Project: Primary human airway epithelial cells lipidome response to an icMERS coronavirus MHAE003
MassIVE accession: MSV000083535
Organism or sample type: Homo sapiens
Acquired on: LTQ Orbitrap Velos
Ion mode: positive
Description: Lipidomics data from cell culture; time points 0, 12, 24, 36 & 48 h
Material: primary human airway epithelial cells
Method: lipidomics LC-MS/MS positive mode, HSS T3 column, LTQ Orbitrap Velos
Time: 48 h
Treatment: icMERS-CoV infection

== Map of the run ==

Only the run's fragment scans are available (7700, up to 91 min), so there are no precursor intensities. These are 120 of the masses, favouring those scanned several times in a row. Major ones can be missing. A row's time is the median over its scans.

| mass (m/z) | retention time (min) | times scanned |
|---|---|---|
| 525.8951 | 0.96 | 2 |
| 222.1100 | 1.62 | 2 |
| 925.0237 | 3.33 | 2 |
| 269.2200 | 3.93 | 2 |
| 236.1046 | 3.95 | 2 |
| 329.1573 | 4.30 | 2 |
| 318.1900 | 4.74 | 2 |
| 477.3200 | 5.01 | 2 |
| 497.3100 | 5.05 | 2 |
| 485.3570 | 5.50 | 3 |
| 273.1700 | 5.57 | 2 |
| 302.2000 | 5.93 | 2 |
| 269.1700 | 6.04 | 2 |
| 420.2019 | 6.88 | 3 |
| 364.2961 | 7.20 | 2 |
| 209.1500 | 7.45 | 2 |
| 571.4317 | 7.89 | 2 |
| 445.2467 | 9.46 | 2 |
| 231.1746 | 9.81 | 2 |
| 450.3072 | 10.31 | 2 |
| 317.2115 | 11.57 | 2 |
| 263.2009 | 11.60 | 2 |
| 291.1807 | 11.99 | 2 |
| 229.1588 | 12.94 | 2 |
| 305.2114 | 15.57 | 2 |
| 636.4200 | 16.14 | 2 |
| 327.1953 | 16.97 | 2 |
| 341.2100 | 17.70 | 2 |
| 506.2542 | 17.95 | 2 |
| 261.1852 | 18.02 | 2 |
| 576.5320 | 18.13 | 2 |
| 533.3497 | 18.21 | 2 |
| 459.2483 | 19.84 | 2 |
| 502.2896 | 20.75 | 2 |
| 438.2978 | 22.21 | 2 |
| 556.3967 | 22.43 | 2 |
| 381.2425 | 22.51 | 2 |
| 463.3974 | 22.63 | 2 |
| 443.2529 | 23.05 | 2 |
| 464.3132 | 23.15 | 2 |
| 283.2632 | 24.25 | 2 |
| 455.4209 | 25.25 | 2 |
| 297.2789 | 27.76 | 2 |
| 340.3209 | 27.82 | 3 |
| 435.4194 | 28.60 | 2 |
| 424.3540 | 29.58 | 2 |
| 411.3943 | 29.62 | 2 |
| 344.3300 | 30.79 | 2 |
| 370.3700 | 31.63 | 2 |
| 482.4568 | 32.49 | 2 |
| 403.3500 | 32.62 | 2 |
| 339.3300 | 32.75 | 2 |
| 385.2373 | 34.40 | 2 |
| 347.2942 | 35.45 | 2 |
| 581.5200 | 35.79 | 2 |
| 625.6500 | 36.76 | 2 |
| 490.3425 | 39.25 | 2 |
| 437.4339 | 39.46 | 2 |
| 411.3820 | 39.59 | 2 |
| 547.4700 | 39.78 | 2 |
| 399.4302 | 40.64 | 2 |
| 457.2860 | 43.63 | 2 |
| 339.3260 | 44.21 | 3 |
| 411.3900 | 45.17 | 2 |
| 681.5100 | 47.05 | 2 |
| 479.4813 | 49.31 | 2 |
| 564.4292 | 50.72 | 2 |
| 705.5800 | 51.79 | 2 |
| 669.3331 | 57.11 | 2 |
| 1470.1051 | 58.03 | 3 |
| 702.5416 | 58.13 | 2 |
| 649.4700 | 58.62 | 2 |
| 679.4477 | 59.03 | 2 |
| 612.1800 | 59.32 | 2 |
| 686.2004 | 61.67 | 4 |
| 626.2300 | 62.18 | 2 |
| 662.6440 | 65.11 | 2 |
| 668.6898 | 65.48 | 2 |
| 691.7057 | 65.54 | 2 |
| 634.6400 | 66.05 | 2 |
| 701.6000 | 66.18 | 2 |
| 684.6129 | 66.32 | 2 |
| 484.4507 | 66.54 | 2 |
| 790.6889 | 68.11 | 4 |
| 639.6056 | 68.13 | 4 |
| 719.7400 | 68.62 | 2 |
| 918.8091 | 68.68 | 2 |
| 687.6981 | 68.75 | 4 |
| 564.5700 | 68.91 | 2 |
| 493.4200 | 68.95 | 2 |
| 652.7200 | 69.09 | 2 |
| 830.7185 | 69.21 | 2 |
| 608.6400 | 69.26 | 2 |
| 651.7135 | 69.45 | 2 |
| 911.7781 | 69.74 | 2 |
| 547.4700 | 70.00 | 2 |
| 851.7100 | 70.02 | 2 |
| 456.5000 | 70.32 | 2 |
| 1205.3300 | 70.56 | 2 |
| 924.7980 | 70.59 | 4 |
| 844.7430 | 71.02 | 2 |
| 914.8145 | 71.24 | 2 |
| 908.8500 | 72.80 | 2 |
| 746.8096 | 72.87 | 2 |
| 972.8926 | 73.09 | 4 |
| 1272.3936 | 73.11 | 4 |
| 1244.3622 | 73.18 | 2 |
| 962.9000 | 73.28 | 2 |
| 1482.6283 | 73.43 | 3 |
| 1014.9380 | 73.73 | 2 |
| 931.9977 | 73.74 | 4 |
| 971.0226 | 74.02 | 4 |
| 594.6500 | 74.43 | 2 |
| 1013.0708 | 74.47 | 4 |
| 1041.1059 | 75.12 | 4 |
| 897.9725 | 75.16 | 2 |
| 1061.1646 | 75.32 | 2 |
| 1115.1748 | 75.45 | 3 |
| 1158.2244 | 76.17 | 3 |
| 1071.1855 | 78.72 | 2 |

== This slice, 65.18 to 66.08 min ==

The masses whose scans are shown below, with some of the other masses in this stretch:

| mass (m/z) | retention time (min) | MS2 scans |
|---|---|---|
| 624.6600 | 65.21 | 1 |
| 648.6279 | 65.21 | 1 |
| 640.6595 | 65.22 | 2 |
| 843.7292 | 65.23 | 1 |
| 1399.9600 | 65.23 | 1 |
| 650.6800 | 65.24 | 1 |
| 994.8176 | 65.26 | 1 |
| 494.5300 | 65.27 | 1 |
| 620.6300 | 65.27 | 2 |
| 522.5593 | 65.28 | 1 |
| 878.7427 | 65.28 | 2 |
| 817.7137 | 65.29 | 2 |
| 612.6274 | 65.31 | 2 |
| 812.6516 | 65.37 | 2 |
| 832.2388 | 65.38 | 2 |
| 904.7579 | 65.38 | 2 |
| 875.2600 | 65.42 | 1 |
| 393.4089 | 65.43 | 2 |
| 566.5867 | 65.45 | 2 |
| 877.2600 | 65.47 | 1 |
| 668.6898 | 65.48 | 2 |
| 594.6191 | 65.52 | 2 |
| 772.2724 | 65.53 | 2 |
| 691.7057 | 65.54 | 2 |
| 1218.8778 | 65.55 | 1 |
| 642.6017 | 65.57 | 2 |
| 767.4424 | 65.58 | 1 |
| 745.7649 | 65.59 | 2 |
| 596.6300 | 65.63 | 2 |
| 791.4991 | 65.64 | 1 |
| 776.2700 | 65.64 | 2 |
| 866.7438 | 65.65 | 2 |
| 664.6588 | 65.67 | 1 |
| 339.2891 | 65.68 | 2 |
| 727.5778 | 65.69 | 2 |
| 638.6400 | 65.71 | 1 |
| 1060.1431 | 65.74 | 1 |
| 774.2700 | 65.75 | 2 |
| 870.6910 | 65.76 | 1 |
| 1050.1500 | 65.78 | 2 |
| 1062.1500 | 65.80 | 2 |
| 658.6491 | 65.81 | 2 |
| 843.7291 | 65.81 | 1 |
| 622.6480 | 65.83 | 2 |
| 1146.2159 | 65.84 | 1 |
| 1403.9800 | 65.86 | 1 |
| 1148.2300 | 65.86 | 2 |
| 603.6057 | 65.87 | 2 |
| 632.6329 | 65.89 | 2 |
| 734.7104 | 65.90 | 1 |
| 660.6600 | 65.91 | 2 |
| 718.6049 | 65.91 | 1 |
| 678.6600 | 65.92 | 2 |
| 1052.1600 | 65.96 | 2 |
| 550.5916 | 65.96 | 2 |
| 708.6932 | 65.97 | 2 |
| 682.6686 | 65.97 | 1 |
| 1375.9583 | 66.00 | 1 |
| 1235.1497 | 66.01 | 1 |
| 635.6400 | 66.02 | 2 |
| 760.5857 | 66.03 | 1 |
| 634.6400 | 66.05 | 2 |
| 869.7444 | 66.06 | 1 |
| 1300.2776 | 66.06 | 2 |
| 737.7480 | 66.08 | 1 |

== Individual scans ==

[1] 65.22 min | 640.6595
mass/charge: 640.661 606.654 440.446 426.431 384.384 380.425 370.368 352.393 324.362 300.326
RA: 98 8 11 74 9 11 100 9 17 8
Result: Tentative composition C41H86NO3+. (p = 0.81).
Peak formulas, by exact mass: 300.326 C19H42NO+; 324.362 C22H46N+; 352.393 C24H50N+; 370.368 C23H48NO2+; 380.425 C26H54N+; 384.384 C24H50NO2+; 426.431 C27H56NO2+; 440.446 C28H58NO2+; 640.661 C41H86NO3+ (precursor)

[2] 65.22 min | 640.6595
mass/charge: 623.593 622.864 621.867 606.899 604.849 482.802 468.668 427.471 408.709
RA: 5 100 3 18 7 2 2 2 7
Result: Tentative composition C41H86NO3+. A better scan would help confirm this. Some main peaks are unassigned, so the spectrum may be mixed.

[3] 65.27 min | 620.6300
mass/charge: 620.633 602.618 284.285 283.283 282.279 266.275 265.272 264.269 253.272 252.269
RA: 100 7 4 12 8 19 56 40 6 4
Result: Likely inorganic or metal-containing ion. A better scan would help confirm this. (p = 0.78)

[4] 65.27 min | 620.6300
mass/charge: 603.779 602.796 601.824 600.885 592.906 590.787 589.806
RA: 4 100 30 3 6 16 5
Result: Likely inorganic or metal-containing ion. A better scan would help confirm this. (p = 0.78)

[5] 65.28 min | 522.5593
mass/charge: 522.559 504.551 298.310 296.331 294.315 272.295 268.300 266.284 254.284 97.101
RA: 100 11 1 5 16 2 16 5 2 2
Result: Ion C35H72NO+, likely [M+H]+ of C35H71NO; structure open. (p = 0.73).
Peak formulas, by exact mass: 97.101 C7H13+; 254.284 C17H36N+; 266.284 C18H36N+; 268.300 C18H38N+; 272.295 C17H38NO+; 294.315 C20H40N+; 296.331 C20H42N+; 298.310 C19H40NO+; 504.551 C35H70N+ (H2O lost); 522.559 C35H72NO+ (precursor)

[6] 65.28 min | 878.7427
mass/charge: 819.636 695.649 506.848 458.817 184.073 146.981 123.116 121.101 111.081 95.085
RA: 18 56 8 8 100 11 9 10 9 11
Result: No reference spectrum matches. No formula scored well. Small ions: 123.116 C9H15+, 121.101 C9H13+, 95.085 C7H11+.

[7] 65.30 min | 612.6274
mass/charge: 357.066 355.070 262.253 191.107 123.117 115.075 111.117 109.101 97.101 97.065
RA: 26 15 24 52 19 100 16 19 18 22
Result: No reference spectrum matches. Tentative formulas, best first: C39H82NO3+ 0.32. Small ions: 123.117 C9H15+, 111.117 C8H15+, 109.101 C8H13+, 97.101 C7H13+.

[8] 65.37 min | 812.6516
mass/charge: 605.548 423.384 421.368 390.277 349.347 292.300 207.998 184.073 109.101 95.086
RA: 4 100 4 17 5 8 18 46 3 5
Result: Tentatively the lipid PE O-42:3 (C47H90NO7P, [M+H]+). (p = 0.50).
Peak formulas, by exact mass: 95.086 C7H11+; 184.073 C5H15NO4P+; 292.300 C20H38N+; 349.347 C24H45O+; 423.384 C27H51O3+

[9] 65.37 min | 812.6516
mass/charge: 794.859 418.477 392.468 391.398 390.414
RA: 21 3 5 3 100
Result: Composition C47H91NO7P+; not identified further. A better scan would help confirm this. Some main peaks are unassigned, so the spectrum may be mixed.

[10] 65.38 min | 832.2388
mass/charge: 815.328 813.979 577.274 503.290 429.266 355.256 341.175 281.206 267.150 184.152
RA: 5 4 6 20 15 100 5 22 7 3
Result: Likely siloxane background ion. A better scan would help confirm this. (p = 0.93)

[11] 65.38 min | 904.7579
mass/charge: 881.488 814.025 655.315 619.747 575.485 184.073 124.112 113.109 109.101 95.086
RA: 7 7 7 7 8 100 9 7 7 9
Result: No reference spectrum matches. No formula scored well. Small ions: 124.112 C8H14N+, 113.109 C6H13N2+, 109.101 C8H13+, 95.086 C7H11+.

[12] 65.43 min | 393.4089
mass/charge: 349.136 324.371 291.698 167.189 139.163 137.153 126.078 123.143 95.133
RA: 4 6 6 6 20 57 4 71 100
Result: Composition C27H53O+; not identified further. A better scan would help confirm this. Some main peaks are unassigned, so the spectrum may be mixed.

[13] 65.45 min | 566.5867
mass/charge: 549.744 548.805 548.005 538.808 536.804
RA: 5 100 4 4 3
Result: Tentative composition C37H76NO2+. Some main peaks are unassigned, so the spectrum may be mixed.

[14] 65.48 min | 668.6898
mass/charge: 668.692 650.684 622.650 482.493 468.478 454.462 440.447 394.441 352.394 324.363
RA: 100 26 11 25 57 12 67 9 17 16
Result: Tentative composition C43H90NO3+. (p = 0.63).
Peak formulas, by exact mass: 324.363 C22H46N+; 352.394 C24H50N+; 394.441 C27H56N+; 440.447 C28H58NO2+; 454.462 C29H60NO2+; 468.478 C30H62NO2+; 482.493 C31H64NO2+; 622.650 C41H84NO2+ (C2H6O lost); 650.684 C43H88NO2+ (H2O lost); 668.692 C43H90NO3+ (precursor)

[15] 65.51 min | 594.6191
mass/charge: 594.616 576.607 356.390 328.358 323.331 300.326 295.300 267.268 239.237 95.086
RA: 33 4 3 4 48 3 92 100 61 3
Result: Likely inorganic or metal-containing ion. A better scan would help confirm this. (p = 0.76)

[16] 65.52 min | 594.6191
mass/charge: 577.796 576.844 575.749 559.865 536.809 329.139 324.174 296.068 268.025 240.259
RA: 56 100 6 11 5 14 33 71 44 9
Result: Likely inorganic or metal-containing ion. A better scan would help confirm this. (p = 0.75)

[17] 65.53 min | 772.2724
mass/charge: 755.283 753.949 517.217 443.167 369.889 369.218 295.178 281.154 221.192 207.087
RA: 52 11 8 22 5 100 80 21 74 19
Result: Likely siloxane background ion. A better scan would help confirm this. (p = 0.93)

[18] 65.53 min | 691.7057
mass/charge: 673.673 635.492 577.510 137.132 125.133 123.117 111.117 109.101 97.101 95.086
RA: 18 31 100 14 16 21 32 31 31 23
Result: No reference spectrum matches. No formula scored well. Small ions: 137.132 C10H17+, 125.133 C9H17+, 123.117 C9H15+, 111.117 C8H15+, 109.101 C8H13+, 97.101 C7H13+, 95.086 C7H11+.

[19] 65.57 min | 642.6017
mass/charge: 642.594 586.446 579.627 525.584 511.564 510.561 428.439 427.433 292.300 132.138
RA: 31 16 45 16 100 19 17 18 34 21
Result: Tentative composition C39H80NO5+.

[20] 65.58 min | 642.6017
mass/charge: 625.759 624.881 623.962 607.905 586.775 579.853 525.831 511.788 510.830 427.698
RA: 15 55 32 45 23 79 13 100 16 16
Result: Tentative composition C39H80NO5+. A better scan would help confirm this. Some main peaks are unassigned, so the spectrum may be mixed.

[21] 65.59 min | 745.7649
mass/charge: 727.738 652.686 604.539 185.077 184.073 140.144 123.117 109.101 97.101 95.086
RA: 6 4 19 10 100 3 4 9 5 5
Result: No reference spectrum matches. No formula scored well. Small ions: 109.101 C8H13+, 97.101 C7H13+.

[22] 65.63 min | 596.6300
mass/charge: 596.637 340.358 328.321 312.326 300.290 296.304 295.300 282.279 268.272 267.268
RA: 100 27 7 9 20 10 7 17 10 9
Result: Likely inorganic or metal-containing ion. A better scan would help confirm this. (p = 0.70)

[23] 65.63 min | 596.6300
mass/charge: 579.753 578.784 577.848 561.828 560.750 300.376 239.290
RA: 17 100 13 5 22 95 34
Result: Likely inorganic or metal-containing ion. A better scan would help confirm this. (p = 0.74)

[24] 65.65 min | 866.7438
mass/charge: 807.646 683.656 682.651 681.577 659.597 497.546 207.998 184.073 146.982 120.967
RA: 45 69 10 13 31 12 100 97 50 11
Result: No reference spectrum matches. No formula scored well.

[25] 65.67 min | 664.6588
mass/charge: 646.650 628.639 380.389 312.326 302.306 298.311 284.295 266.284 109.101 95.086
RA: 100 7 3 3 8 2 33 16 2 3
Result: Tentatively the lipid Cer 43:1;O2 (C43H85NO3, [M+H]+). (p = 0.60).
Peak formulas, by exact mass: 266.284 C18H36N+; 284.295 C18H38NO+; 302.306 C18H40NO2+; 628.639 C43H82NO+ (2 H2O lost); 646.650 C43H84NO2+ (H2O lost)

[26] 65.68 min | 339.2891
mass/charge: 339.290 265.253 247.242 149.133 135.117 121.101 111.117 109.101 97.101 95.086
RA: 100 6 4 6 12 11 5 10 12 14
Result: Ion C21H39O3+, likely [M+H-H2O]+ of C21H40O4; structure open. (p = 0.84).
Peak formulas, by exact mass: 95.086 C7H11+; 97.101 C7H13+; 109.101 C8H13+; 111.117 C8H15+; 121.101 C9H13+; 135.117 C10H15+; 149.133 C11H17+; 247.242 C18H31+ (C3H8O3 lost); 265.253 C18H33O+ (C3H6O2 lost); 339.290 C21H39O3+ (precursor)

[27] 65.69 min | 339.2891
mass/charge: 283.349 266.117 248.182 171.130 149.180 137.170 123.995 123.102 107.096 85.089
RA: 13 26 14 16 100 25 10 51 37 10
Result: Composition C21H39O3+; not identified further. A better scan would help confirm this. Some main peaks are unassigned, so the spectrum may be mixed.

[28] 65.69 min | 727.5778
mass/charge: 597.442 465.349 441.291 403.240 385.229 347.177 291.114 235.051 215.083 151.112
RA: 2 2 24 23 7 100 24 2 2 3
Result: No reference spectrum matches. Tentative formulas, best first: C46H80O4P+ 0.11.

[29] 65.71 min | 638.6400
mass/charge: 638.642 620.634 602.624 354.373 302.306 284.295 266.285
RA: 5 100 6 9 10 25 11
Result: Likely the lipid Cer 41:0;O2 (C41H83NO3, [M+H]+). (p = 0.82).
Peak formulas, by exact mass: 266.285 C18H36N+; 284.295 C18H38NO+; 302.306 C18H40NO2+; 354.373 C23H48NO+; 602.624 C41H80NO+ (2 H2O lost); 620.634 C41H82NO2+ (H2O lost); 638.642 C41H84NO3+ (precursor)

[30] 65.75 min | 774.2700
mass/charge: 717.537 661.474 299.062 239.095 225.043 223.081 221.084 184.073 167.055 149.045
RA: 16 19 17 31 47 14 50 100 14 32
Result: Likely siloxane background ion. (p = 0.95)

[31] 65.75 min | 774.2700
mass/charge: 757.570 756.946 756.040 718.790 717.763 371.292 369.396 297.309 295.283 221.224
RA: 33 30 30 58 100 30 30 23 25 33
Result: Likely siloxane background ion. A better scan would help confirm this. (p = 0.93)

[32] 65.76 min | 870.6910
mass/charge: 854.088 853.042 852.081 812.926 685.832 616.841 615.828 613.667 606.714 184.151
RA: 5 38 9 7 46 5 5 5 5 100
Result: Tentative composition C50H97NO8P+. Some main peaks are unassigned, so the spectrum may be mixed.

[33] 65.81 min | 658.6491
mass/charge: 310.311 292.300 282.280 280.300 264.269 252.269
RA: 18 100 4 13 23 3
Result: Composition C44H84NO2+; not identified further. (p = 1.00). Likely class: Sphingolipids.
Peak formulas, by exact mass: 264.269 C18H34N+; 280.300 C19H38N+; 292.300 C20H38N+; 310.311 C20H40NO+

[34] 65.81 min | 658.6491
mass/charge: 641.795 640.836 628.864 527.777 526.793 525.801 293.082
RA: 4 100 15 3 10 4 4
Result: Composition C44H84NO2+; not identified further. A better scan would help confirm this. Some main peaks are unassigned, so the spectrum may be mixed.

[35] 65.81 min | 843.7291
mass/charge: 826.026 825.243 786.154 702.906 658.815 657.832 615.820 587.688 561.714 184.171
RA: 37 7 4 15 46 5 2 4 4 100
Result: Tentative composition C49H100N2O6P+. A better scan would help confirm this. (p = 0.82).
Peak formulas, by exact mass: 184.171 C11H22NO+

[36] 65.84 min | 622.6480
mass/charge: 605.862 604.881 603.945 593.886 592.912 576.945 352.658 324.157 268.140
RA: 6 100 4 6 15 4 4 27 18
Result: Tentative composition C41H84NO2+. A better scan would help confirm this.

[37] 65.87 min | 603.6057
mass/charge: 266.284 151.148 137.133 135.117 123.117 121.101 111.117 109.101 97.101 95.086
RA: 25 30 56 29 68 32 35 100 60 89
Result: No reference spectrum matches. Tentative formulas, best first: C41H79O2+ 0.64. If C41H79O2+: assigned ions: 151.148 C11H19+, 137.133 C10H17+, 135.117 C10H15+, 123.117 C9H15+, 121.101 C9H13+, 111.117 C8H15+, 109.101 C8H13+, 97.101 C7H13+, 95.086 C7H11+.

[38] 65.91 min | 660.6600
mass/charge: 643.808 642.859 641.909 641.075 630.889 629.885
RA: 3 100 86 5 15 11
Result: Likely inorganic or metal-containing ion. A better scan would help confirm this. (p = 0.78)

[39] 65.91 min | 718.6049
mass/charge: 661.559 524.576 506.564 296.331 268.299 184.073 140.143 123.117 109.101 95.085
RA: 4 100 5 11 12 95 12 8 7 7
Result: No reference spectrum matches. No formula scored well. Small ions: 140.143 C9H18N+, 123.117 C9H15+, 109.101 C8H13+, 95.085 C7H11+.

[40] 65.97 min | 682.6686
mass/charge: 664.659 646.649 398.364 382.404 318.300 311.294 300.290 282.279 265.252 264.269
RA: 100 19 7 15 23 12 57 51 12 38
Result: Ion C43H88NO4+, likely [M+H]+ of C43H87NO4; structure open. (p = 0.98). Likely class: Sphingolipids.
Peak formulas, by exact mass: 264.269 C18H34N+; 265.252 C18H33O+; 282.279 C18H36NO+; 300.290 C18H38NO2+; 311.294 C20H39O2+; 318.300 C18H40NO3+; 382.404 C25H52NO+; 398.364 C24H48NO3+; 646.649 C43H84NO2+ (2 H2O lost); 664.659 C43H86NO3+ (H2O lost)

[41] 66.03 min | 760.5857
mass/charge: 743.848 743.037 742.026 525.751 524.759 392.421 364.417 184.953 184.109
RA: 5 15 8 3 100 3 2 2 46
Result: Tentative composition C42H83NO8P+. Some main peaks are unassigned, so the spectrum may be mixed.

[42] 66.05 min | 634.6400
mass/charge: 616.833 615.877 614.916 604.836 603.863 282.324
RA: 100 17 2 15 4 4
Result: Tentative composition C42H82NO2+. What was isolated is the M+2 isotope of that ion.

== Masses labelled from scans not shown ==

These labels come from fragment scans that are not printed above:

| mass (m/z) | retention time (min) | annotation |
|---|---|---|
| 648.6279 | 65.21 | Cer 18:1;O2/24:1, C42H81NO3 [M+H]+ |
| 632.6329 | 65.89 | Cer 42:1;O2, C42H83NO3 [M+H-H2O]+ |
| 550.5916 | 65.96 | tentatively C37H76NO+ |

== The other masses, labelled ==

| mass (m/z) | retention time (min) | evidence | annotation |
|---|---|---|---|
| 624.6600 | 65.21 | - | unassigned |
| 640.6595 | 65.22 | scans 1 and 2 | tentatively C41H86NO3+ |
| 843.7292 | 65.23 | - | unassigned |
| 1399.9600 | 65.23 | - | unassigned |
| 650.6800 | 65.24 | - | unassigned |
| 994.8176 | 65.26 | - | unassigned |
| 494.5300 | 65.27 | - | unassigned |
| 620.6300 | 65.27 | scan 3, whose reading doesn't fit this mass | unassigned |
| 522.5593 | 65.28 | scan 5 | probably C35H71NO [M+H]+ |
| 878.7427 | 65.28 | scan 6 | unassigned |
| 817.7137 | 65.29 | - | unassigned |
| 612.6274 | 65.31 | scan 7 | unassigned |
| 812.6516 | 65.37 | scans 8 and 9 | tentatively PE O-42:3, C47H90NO7P [M+H]+ |
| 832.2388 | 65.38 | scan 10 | probably a siloxane background ion |
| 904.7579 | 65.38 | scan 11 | unassigned |
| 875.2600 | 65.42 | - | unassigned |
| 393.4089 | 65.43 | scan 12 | probably C27H53O+ (the spectrum may be mixed) |
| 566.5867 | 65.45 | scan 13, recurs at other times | tentatively C37H76NO2+ (the spectrum may be mixed) (perhaps background, or a peak's tail) |
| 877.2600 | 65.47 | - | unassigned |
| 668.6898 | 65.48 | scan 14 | tentatively C43H90NO3+ |
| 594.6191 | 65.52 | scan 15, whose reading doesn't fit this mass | unassigned |
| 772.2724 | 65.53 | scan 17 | probably a siloxane background ion |
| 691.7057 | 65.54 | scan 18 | unassigned |
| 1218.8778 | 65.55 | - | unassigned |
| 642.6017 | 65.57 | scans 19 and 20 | tentatively C39H80NO5+ |
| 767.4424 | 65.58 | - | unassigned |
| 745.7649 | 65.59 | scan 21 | unassigned |
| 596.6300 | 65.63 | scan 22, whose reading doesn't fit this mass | unassigned |
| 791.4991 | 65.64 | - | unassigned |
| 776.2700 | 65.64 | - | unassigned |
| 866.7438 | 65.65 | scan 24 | unassigned |
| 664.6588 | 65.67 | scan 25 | tentatively Cer 43:1;O2, C43H85NO3 [M+H]+ |
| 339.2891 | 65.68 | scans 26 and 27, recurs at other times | probably C21H40O4 [M+H-H2O]+ (perhaps background, or a peak's tail) |
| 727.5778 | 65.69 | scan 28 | unassigned |
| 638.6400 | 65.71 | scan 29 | likely Cer 41:0;O2, C41H83NO3 [M+H]+ |
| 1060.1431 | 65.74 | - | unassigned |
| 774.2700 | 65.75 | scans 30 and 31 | probably a siloxane background ion |
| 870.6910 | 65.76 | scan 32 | tentatively C50H97NO8P+ (the spectrum may be mixed) |
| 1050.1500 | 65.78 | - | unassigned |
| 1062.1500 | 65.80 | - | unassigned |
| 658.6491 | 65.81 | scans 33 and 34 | C44H84NO2+ |
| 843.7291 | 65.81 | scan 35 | tentatively C49H100N2O6P+ |
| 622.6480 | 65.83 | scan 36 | tentatively C41H84NO2+ |
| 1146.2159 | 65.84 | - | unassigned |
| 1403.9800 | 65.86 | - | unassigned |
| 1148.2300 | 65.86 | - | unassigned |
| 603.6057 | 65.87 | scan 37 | unassigned |
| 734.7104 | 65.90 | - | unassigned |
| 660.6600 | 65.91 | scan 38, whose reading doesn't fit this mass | unassigned |
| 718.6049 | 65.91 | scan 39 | unassigned |
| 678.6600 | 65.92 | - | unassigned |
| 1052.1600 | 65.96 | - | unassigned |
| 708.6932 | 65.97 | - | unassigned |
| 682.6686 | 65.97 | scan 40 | probably C43H87NO4 [M+H]+ |
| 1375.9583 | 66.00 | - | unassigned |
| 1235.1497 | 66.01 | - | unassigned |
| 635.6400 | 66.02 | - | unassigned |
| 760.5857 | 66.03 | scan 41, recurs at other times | tentatively C42H83NO8P+ (the spectrum may be mixed) (perhaps background, or a peak's tail) |
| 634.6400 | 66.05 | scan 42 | perhaps an isotope peak of C42H82NO2+ |
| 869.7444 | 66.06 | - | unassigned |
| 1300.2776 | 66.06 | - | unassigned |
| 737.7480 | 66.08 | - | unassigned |